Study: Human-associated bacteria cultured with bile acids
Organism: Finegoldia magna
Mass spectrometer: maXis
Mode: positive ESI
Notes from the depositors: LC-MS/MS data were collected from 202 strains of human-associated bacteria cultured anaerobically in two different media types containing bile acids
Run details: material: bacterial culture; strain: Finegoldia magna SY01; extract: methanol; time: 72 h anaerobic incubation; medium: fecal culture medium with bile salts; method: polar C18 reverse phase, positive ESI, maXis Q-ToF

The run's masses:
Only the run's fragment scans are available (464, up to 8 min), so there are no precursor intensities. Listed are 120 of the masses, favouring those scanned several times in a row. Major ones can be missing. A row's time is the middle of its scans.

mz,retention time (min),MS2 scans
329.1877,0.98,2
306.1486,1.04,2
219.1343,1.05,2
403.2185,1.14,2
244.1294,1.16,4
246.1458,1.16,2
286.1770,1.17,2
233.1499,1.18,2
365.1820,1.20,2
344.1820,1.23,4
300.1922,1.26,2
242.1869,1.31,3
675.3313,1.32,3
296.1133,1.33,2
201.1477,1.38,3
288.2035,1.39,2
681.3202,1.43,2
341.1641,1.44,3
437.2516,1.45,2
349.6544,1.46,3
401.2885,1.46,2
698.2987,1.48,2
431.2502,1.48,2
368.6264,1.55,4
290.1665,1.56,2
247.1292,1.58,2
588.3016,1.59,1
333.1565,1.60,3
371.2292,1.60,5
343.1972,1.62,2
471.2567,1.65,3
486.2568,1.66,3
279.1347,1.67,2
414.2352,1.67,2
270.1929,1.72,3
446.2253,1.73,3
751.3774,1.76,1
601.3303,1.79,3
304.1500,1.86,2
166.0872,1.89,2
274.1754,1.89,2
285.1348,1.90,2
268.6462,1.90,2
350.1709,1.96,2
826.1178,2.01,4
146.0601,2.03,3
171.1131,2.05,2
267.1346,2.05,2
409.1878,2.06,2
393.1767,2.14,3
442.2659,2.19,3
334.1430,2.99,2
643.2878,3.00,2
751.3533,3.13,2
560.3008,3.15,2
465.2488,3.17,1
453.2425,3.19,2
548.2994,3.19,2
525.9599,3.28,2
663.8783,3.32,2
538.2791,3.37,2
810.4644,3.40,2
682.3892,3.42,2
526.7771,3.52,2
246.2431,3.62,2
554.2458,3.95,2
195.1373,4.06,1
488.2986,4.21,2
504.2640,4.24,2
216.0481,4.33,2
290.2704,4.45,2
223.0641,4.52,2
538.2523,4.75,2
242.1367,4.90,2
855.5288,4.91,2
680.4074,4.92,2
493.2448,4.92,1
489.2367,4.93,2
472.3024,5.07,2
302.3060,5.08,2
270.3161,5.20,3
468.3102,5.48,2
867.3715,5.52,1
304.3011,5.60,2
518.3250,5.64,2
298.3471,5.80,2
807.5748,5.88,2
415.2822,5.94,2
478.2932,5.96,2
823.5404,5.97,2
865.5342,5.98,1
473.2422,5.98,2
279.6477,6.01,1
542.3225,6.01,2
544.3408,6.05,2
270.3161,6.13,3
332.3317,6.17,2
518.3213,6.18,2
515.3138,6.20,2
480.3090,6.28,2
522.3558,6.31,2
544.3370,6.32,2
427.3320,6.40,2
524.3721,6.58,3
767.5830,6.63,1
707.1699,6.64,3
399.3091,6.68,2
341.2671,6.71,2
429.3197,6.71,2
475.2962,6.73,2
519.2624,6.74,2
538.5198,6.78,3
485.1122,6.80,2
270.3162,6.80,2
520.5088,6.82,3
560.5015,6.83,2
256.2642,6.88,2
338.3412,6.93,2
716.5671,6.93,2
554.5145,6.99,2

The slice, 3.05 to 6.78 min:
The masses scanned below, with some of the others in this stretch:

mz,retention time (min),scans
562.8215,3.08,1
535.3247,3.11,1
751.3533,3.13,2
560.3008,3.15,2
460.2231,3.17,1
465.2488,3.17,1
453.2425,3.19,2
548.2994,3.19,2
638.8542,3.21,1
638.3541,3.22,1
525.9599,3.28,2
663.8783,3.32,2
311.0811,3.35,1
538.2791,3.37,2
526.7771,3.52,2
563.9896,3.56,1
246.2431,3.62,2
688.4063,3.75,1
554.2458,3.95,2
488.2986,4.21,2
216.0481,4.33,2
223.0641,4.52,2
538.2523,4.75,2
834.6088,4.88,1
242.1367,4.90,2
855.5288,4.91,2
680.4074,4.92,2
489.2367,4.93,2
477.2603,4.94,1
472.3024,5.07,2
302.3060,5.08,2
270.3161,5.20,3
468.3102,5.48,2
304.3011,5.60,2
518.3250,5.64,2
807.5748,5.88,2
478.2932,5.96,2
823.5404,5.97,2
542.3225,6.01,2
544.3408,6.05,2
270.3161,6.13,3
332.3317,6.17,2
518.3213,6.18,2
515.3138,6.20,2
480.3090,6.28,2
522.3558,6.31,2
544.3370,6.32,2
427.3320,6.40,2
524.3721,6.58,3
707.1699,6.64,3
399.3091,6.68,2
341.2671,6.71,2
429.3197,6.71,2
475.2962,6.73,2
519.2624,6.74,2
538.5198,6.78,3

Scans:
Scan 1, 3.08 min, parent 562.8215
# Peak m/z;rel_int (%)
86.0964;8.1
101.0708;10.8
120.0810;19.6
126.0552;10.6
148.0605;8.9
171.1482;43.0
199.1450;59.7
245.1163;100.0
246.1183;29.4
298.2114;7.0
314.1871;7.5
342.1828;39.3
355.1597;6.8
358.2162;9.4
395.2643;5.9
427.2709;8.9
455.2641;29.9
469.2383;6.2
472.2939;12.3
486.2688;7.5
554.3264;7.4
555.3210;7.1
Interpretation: Fragments with one fitting formula: 126.0552 C6H8NO2+, 120.0810 C8H10N+, 101.0708 C4H9N2O+, 86.0964 C5H12N+.

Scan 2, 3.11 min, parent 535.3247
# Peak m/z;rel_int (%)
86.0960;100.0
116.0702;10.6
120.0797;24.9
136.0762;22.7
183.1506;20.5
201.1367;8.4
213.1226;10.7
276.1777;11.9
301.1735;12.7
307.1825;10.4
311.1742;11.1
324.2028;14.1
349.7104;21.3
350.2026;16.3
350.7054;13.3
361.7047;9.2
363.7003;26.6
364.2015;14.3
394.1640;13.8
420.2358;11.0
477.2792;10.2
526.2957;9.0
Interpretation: Fragments with one fitting formula: 136.0762 C8H10NO+, 116.0702 C5H10NO2+, 86.0960 C5H12N+.

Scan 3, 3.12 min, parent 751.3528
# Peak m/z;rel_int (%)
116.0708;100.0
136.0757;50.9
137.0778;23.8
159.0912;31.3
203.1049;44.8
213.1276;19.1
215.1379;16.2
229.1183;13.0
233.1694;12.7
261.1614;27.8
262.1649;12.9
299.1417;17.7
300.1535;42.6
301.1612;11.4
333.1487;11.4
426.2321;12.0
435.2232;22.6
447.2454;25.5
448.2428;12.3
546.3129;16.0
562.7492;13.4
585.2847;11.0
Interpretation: Fragments with one fitting formula: 159.0912 C10H11N2+, 136.0757 C8H10NO+, 116.0708 C5H10NO2+.

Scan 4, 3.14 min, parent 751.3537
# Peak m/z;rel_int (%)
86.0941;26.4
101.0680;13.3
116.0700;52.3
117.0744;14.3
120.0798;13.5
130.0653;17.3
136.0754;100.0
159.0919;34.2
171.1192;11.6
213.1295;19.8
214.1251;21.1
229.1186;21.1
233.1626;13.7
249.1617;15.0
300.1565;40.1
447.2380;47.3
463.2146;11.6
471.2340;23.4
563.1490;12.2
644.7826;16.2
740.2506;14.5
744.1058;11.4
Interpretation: Fragments with one fitting formula: 159.0919 C10H11N2+, 136.0754 C8H10NO+, 130.0653 C9H8N+, 116.0700 C5H10NO2+.

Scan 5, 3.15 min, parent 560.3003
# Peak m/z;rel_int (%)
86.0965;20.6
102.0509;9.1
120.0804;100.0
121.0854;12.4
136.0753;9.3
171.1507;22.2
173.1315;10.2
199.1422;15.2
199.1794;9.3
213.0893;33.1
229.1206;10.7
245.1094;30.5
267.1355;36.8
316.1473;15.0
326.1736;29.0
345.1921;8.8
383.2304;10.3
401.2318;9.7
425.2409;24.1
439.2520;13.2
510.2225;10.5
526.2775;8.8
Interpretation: Fragments with one fitting formula: 173.1315 C13H17+, 120.0804 C8H10N+, 86.0965 C5H12N+.

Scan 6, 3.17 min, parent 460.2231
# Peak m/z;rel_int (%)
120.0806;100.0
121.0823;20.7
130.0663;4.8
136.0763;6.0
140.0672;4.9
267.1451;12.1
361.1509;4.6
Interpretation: [M+H]+ of C27H29N3O4; probably NC(Cc1ccccc1)C(=O)NC(Cc1ccccc1)C(=O)NC(Cc1ccccc1)C(=O)O or a near isomer. Likely class: Carboxylic acids and derivatives.
Assigned peaks:
120.0806: C8H10N+
136.0763: C8H10NO+
267.1451: C14H21NO4+•

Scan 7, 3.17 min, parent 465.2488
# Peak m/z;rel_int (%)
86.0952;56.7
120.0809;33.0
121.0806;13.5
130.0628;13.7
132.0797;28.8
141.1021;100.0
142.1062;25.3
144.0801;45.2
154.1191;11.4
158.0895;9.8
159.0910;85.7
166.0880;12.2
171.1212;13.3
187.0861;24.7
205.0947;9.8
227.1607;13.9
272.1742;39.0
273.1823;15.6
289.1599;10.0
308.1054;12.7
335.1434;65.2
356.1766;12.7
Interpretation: [M+H]+ of C26H32N4O4; a weak lead is CC(C)CC(N)C(=O)NC(Cc1c[nH]c2ccccc12)C(=O)NC(Cc1ccccc1)C(=O)O or something close to it.
Candidates for C26H32N4O4 [M+H]+, with the chance of each:
CC(C)CC(N)C(=O)NC(Cc1c[nH]c2ccccc12)C(=O)NC(Cc1ccccc1)C(=O)O: 0.23
CCC(C)C(NC(=O)C(N)Cc1c[nH]c2ccccc12)C(=O)NC(Cc1ccccc1)C(=O)O: 0.13
CC(C)CC(NC(=O)C(N)Cc1c[nH]c2ccccc12)C(=O)NC(Cc1ccccc1)C(=O)O: 0.07
CCC(C)C(N)C(=O)NC(Cc1c[nH]c2ccccc12)C(=O)NC(Cc1ccccc1)C(=O)O: 0.06
CC(C)CC(NC(=O)C(N)Cc1ccccc1)C(=O)NC(Cc1c[nH]c2ccccc12)C(=O)O: 0.03
not listed: 0.48
Assigned peaks:
120.0809: C8H10N+
132.0797: C9H10N+
141.1021: C7H13N2O+
144.0801: C10H10N+
159.0910: C10H11N2+
187.0861: C11H11N2O+
272.1742: C16H22N3O+
273.1823: C16H23N3O+•

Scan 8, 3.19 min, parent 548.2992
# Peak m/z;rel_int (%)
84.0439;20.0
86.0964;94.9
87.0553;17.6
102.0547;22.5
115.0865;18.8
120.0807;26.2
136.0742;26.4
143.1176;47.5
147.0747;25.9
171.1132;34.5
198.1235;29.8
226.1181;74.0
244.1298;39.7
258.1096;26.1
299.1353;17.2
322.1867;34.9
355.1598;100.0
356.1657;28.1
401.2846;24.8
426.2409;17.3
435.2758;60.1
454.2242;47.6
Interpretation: Fragments with one fitting formula: 143.1176 C7H15N2O+, 120.0807 C8H10N+, 115.0865 C5H11N2O+, 102.0547 C4H8NO2+, 87.0553 C3H7N2O+, 86.0964 C5H12N+, 84.0439 C4H6NO+.

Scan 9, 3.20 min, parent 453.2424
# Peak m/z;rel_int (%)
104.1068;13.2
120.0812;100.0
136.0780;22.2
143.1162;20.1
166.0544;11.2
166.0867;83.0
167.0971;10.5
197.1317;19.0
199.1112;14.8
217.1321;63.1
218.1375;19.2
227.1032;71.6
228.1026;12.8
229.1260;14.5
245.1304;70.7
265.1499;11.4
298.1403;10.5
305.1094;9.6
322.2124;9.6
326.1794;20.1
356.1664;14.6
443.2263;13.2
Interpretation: Fragments with one fitting formula: 166.0867 C9H12NO2+, 120.0812 C8H10N+, 104.1068 C5H14NO+.

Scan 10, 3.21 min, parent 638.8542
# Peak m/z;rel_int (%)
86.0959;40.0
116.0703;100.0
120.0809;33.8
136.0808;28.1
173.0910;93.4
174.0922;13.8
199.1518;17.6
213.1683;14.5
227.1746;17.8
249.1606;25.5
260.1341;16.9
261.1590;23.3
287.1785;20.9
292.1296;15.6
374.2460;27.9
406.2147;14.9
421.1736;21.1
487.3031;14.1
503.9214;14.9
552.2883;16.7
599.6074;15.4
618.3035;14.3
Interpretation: Fragments with one fitting formula: 120.0809 C8H10N+, 116.0703 C5H10NO2+, 86.0959 C5H12N+.

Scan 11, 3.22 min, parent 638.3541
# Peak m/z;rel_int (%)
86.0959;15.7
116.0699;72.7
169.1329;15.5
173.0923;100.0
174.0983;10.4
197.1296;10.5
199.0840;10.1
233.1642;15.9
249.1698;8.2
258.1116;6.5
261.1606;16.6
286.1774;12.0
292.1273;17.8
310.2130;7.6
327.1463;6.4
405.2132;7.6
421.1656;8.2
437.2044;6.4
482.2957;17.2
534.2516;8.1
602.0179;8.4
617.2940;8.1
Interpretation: Best ion formula, uncertain: C34H48N5O7+. This spectrum alone may not be enough to confirm it.
Assigned peaks:
86.0959: C5H12N+
116.0699: C5H10NO2+
169.1329: C9H17N2O+
173.0923: C7H13N2O3+
233.1642: C14H21N2O+
258.1116: C15H16NO3+
261.1606: C15H21N2O2+
310.2130: C16H28N3O3+
405.2132: C20H29N4O5+
421.1656: C25H25O6+
482.2957: C23H40N5O6+

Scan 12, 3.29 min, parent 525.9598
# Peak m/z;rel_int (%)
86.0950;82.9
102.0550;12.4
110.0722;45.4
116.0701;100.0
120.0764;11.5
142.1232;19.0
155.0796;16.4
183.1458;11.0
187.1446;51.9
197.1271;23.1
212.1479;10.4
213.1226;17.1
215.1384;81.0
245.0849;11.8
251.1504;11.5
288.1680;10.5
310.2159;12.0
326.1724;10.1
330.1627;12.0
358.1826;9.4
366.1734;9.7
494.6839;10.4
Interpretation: Fragments with one fitting formula: 142.1232 C8H16NO+, 116.0701 C5H10NO2+, 102.0550 C4H8NO2+.

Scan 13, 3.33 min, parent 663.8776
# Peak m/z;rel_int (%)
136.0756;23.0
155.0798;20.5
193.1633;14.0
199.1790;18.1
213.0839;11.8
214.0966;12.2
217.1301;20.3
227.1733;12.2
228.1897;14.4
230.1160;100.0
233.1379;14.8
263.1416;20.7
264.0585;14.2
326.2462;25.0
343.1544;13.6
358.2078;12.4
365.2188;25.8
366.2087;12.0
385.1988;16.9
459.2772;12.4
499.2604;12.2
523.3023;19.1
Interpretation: Fragments with one fitting formula: 136.0756 C8H10NO+.

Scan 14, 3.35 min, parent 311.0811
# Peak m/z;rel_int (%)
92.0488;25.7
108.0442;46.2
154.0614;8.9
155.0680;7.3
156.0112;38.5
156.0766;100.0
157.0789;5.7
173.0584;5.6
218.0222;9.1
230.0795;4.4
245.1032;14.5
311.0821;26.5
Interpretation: Likely Sulfadimethoxine, COc1cc(NS(=O)(=O)c2ccc(N)cc2)nc(OC)n1 (C12H14N4O4S, [M+H]+).
Candidates for C12H14N4O4S [M+H]+, with the chance of each:
Sulfadimethoxine, COc1cc(NS(=O)(=O)c2ccc(N)cc2)nc(OC)n1: 0.79
sulphamoprine, COc1cc(OC)nc(NS(=O)(=O)c2ccc(N)cc2)n1: 0.09
Sulfadoxine, COc1ncnc(NS(=O)(=O)c2ccc(N)cc2)c1OC: 0.05
not listed: 0.07
Assigned peaks:
92.0488: C6H6N+ (*c1ccc(N)cc1)
108.0442: C6H6NO+
154.0614: C6H8N3O2+ (*Nc1cc(OC)nc(OC)n1)
156.0112: C6H6NO2S+ (*S(=O)(=O)c1ccc(N)cc1)
156.0766: C6H10N3O2+ (*Nc1cc(OC)nc(OC)n1)
218.0222: C6H8N3O4S+ (*S(=O)(=O)Nc1cc(OC)nc(OC)n1)
245.1032: C12H13N4O2+ loss of H2O2S
311.0821: C12H15N4O4S+ precursor

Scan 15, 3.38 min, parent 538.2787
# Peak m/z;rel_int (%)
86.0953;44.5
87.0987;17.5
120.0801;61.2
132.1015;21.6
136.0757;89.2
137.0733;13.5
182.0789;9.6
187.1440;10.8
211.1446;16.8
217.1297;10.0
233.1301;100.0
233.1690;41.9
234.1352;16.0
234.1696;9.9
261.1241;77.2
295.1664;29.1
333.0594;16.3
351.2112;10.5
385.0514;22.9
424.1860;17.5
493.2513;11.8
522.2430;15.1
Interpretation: Fragments with one fitting formula: 136.0757 C8H10NO+, 120.0801 C8H10N+.

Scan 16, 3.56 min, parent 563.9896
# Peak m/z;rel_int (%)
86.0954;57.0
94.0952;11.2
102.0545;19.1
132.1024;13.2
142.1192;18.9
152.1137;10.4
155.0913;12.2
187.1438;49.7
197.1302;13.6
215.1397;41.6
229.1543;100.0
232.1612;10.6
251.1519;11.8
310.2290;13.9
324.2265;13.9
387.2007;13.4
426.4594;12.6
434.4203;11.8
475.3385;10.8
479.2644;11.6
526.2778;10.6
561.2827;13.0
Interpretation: Fragments with one fitting formula: 132.1024 C6H14NO2+, 102.0545 C4H8NO2+.

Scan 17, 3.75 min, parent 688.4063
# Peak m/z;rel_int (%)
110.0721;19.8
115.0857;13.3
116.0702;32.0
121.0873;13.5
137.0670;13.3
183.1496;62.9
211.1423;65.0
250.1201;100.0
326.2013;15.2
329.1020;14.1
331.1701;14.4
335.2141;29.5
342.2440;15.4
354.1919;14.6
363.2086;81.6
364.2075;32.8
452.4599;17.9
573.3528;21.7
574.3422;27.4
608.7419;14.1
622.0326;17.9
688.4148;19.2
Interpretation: Fragments with one fitting formula: 116.0702 C5H10NO2+, 115.0857 C5H11N2O+.

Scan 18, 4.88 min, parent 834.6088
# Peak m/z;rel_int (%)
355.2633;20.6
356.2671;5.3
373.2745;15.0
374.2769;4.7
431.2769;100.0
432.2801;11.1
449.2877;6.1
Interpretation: Best ion formula, uncertain: C48H84NO10+.
Assigned peaks:
355.2633: C24H35O2+
373.2745: C24H37O3+
431.2769: C26H39O5+
449.2877: C26H41O6+

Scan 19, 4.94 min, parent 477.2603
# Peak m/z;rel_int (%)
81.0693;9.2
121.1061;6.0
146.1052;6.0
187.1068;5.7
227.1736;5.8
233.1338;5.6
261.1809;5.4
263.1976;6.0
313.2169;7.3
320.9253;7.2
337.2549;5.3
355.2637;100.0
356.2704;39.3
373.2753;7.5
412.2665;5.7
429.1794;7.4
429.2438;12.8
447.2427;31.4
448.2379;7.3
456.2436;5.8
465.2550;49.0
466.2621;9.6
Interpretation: Fragments with one fitting formula: 81.0693 C6H9+.

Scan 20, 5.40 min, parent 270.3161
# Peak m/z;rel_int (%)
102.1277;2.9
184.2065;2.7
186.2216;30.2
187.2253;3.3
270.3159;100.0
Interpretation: Ion formula C18H40N+; adduct and structure open.
Assigned peaks:
102.1277: C6H16N+
184.2065: C12H26N+ loss of C6H14
186.2216: C12H28N+ loss of C6H12
270.3159: C18H40N+ precursor

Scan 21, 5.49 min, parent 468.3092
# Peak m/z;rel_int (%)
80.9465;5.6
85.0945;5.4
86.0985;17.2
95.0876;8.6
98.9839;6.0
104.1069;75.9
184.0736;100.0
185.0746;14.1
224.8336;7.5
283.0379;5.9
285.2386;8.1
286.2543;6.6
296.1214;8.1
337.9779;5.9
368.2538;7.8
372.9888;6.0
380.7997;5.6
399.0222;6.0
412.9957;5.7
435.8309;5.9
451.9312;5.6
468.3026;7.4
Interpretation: lysophosphatidylcholine; LPC 14:0; C22H46NO7P; [M+H]+. The spectrum gives chain length, not branching or attachment site.
Assigned peaks:
98.9839: H4O4P+
104.1069: C5H14NO+
184.0736: C5H15NO4P+
368.2538: C17H39NO5P+
468.3026: C22H47NO7P+ precursor

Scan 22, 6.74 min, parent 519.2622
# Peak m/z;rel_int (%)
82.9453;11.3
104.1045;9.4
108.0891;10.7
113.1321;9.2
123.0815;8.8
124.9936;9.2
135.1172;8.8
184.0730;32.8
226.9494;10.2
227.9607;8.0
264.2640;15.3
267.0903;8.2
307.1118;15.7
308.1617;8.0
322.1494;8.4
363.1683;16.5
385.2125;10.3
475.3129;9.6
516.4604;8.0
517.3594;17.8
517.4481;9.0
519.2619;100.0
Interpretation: Fragments with one fitting formula: 135.1172 C10H15+, 113.1321 C8H17+.

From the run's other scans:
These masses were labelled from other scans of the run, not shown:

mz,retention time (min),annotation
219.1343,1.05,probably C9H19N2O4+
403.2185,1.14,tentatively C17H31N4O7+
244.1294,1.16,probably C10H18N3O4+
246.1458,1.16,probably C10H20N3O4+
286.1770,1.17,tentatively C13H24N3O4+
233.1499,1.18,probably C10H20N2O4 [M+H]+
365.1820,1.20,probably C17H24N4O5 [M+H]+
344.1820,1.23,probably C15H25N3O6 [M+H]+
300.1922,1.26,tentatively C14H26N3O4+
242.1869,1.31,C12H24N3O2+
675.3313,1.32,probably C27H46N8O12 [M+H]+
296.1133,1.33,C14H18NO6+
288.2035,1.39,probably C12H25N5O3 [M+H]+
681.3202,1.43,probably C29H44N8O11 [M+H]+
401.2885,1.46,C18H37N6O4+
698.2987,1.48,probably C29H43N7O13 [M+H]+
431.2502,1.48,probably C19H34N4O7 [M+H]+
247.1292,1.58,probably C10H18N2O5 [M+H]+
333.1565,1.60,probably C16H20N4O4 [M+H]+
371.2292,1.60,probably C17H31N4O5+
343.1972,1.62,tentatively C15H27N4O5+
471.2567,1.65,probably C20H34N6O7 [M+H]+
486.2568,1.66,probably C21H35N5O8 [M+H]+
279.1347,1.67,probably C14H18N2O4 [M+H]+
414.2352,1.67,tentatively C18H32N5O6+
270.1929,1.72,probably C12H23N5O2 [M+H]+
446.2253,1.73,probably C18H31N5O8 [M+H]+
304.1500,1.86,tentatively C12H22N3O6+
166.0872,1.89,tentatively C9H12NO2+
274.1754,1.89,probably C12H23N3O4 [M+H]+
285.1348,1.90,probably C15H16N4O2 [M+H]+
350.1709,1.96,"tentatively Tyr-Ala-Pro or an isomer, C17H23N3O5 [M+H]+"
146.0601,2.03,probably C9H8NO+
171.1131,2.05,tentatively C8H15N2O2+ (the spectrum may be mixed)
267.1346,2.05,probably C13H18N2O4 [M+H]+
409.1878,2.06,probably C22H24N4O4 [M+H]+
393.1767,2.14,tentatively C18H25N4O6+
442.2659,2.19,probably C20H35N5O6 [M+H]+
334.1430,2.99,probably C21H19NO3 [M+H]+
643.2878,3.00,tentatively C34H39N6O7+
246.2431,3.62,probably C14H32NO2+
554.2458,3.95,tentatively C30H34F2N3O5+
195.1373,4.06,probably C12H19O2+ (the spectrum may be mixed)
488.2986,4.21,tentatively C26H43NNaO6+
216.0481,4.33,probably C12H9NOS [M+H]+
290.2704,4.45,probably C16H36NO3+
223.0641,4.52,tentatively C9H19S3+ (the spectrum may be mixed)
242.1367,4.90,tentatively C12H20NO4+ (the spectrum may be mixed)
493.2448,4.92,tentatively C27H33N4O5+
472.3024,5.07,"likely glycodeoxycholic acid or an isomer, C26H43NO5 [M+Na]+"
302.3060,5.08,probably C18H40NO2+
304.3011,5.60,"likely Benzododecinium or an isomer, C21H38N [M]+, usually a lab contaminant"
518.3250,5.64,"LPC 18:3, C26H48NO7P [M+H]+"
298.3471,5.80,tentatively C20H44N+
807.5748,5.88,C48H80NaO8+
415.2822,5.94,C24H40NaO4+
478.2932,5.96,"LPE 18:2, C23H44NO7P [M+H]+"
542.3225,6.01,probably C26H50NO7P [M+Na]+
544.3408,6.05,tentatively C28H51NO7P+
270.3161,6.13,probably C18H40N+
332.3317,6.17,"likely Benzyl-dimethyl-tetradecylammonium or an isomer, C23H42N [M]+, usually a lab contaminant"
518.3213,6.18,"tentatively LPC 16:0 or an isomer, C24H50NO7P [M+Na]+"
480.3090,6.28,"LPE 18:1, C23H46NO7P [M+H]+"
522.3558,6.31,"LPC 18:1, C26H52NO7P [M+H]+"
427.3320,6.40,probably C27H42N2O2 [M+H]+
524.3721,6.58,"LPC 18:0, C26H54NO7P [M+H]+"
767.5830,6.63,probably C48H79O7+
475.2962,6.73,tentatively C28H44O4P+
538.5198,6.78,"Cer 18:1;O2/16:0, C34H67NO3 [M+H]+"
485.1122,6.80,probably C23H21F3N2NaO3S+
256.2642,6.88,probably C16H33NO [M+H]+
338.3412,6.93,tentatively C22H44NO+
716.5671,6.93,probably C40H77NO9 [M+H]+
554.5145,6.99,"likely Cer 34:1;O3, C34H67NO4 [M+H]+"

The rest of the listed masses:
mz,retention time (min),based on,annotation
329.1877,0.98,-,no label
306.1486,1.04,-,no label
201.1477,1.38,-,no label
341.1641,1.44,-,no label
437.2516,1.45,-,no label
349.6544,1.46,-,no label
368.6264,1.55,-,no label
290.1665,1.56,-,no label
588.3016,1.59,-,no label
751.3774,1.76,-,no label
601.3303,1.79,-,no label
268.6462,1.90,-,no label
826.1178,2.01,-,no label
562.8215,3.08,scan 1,no label
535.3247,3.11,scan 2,no label
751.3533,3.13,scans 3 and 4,no label
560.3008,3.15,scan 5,no label
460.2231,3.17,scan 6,"likely NC(Cc1ccccc1)C(=O)NC(Cc1ccccc1)C(=O)NC(Cc1ccccc1)C(=O)O or an isomer, C27H29N3O4 [M+H]+"
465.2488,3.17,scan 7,"tentatively CC(C)CC(N)C(=O)NC(Cc1c[nH]c2ccccc12)C(=O)NC(Cc1ccccc1)C(=O)O or an isomer, C26H32N4O4 [M+H]+"
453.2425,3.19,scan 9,no label
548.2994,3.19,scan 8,no label
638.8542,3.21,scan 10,no label
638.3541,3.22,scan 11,tentatively C34H48N5O7+
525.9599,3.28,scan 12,no label
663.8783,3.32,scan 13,no label
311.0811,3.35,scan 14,"likely Sulfadimethoxine, C12H14N4O4S [M+H]+, often an added standard"
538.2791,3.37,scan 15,no label
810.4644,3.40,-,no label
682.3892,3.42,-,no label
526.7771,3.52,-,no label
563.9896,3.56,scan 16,no label
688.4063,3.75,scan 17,no label
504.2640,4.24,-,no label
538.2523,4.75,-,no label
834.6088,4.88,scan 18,tentatively C48H84NO10+
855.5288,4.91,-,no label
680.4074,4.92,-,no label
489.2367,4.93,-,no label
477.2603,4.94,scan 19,no label
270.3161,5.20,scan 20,C18H40N+
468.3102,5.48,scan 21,"LPC 14:0, C22H46NO7P [M+H]+"
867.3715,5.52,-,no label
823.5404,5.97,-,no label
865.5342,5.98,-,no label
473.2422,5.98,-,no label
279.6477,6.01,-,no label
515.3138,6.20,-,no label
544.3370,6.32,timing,probably [M+Na]+ of the molecule that gives 522.3558 (LPC 18:1)
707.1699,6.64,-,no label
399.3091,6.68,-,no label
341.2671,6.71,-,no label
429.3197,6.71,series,"probably a PEG-type polymer or detergent, one of a series with steps of C2H4O"
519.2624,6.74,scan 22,no label
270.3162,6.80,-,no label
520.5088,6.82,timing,probably [M+H-H2O]+ of the molecule that gives 538.5198 (Cer 18:1;O2/16:0)
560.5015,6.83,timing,probably [M+Na]+ of the molecule that gives 538.5198 (Cer 18:1;O2/16:0)

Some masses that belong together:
- At 6.31 min, 2 masses probably come from one molecule, LPC 18:1 (C26H52NO7P): 522.3558 [M+H]+ and 544.3370 [M+Na]+.
- At 6.78 min, 3 masses probably come from one molecule, Cer 18:1;O2/16:0 (C34H67NO3): 538.5198 [M+H]+, 560.5015 [M+Na]+ and 520.5088 [M+H-H2O]+.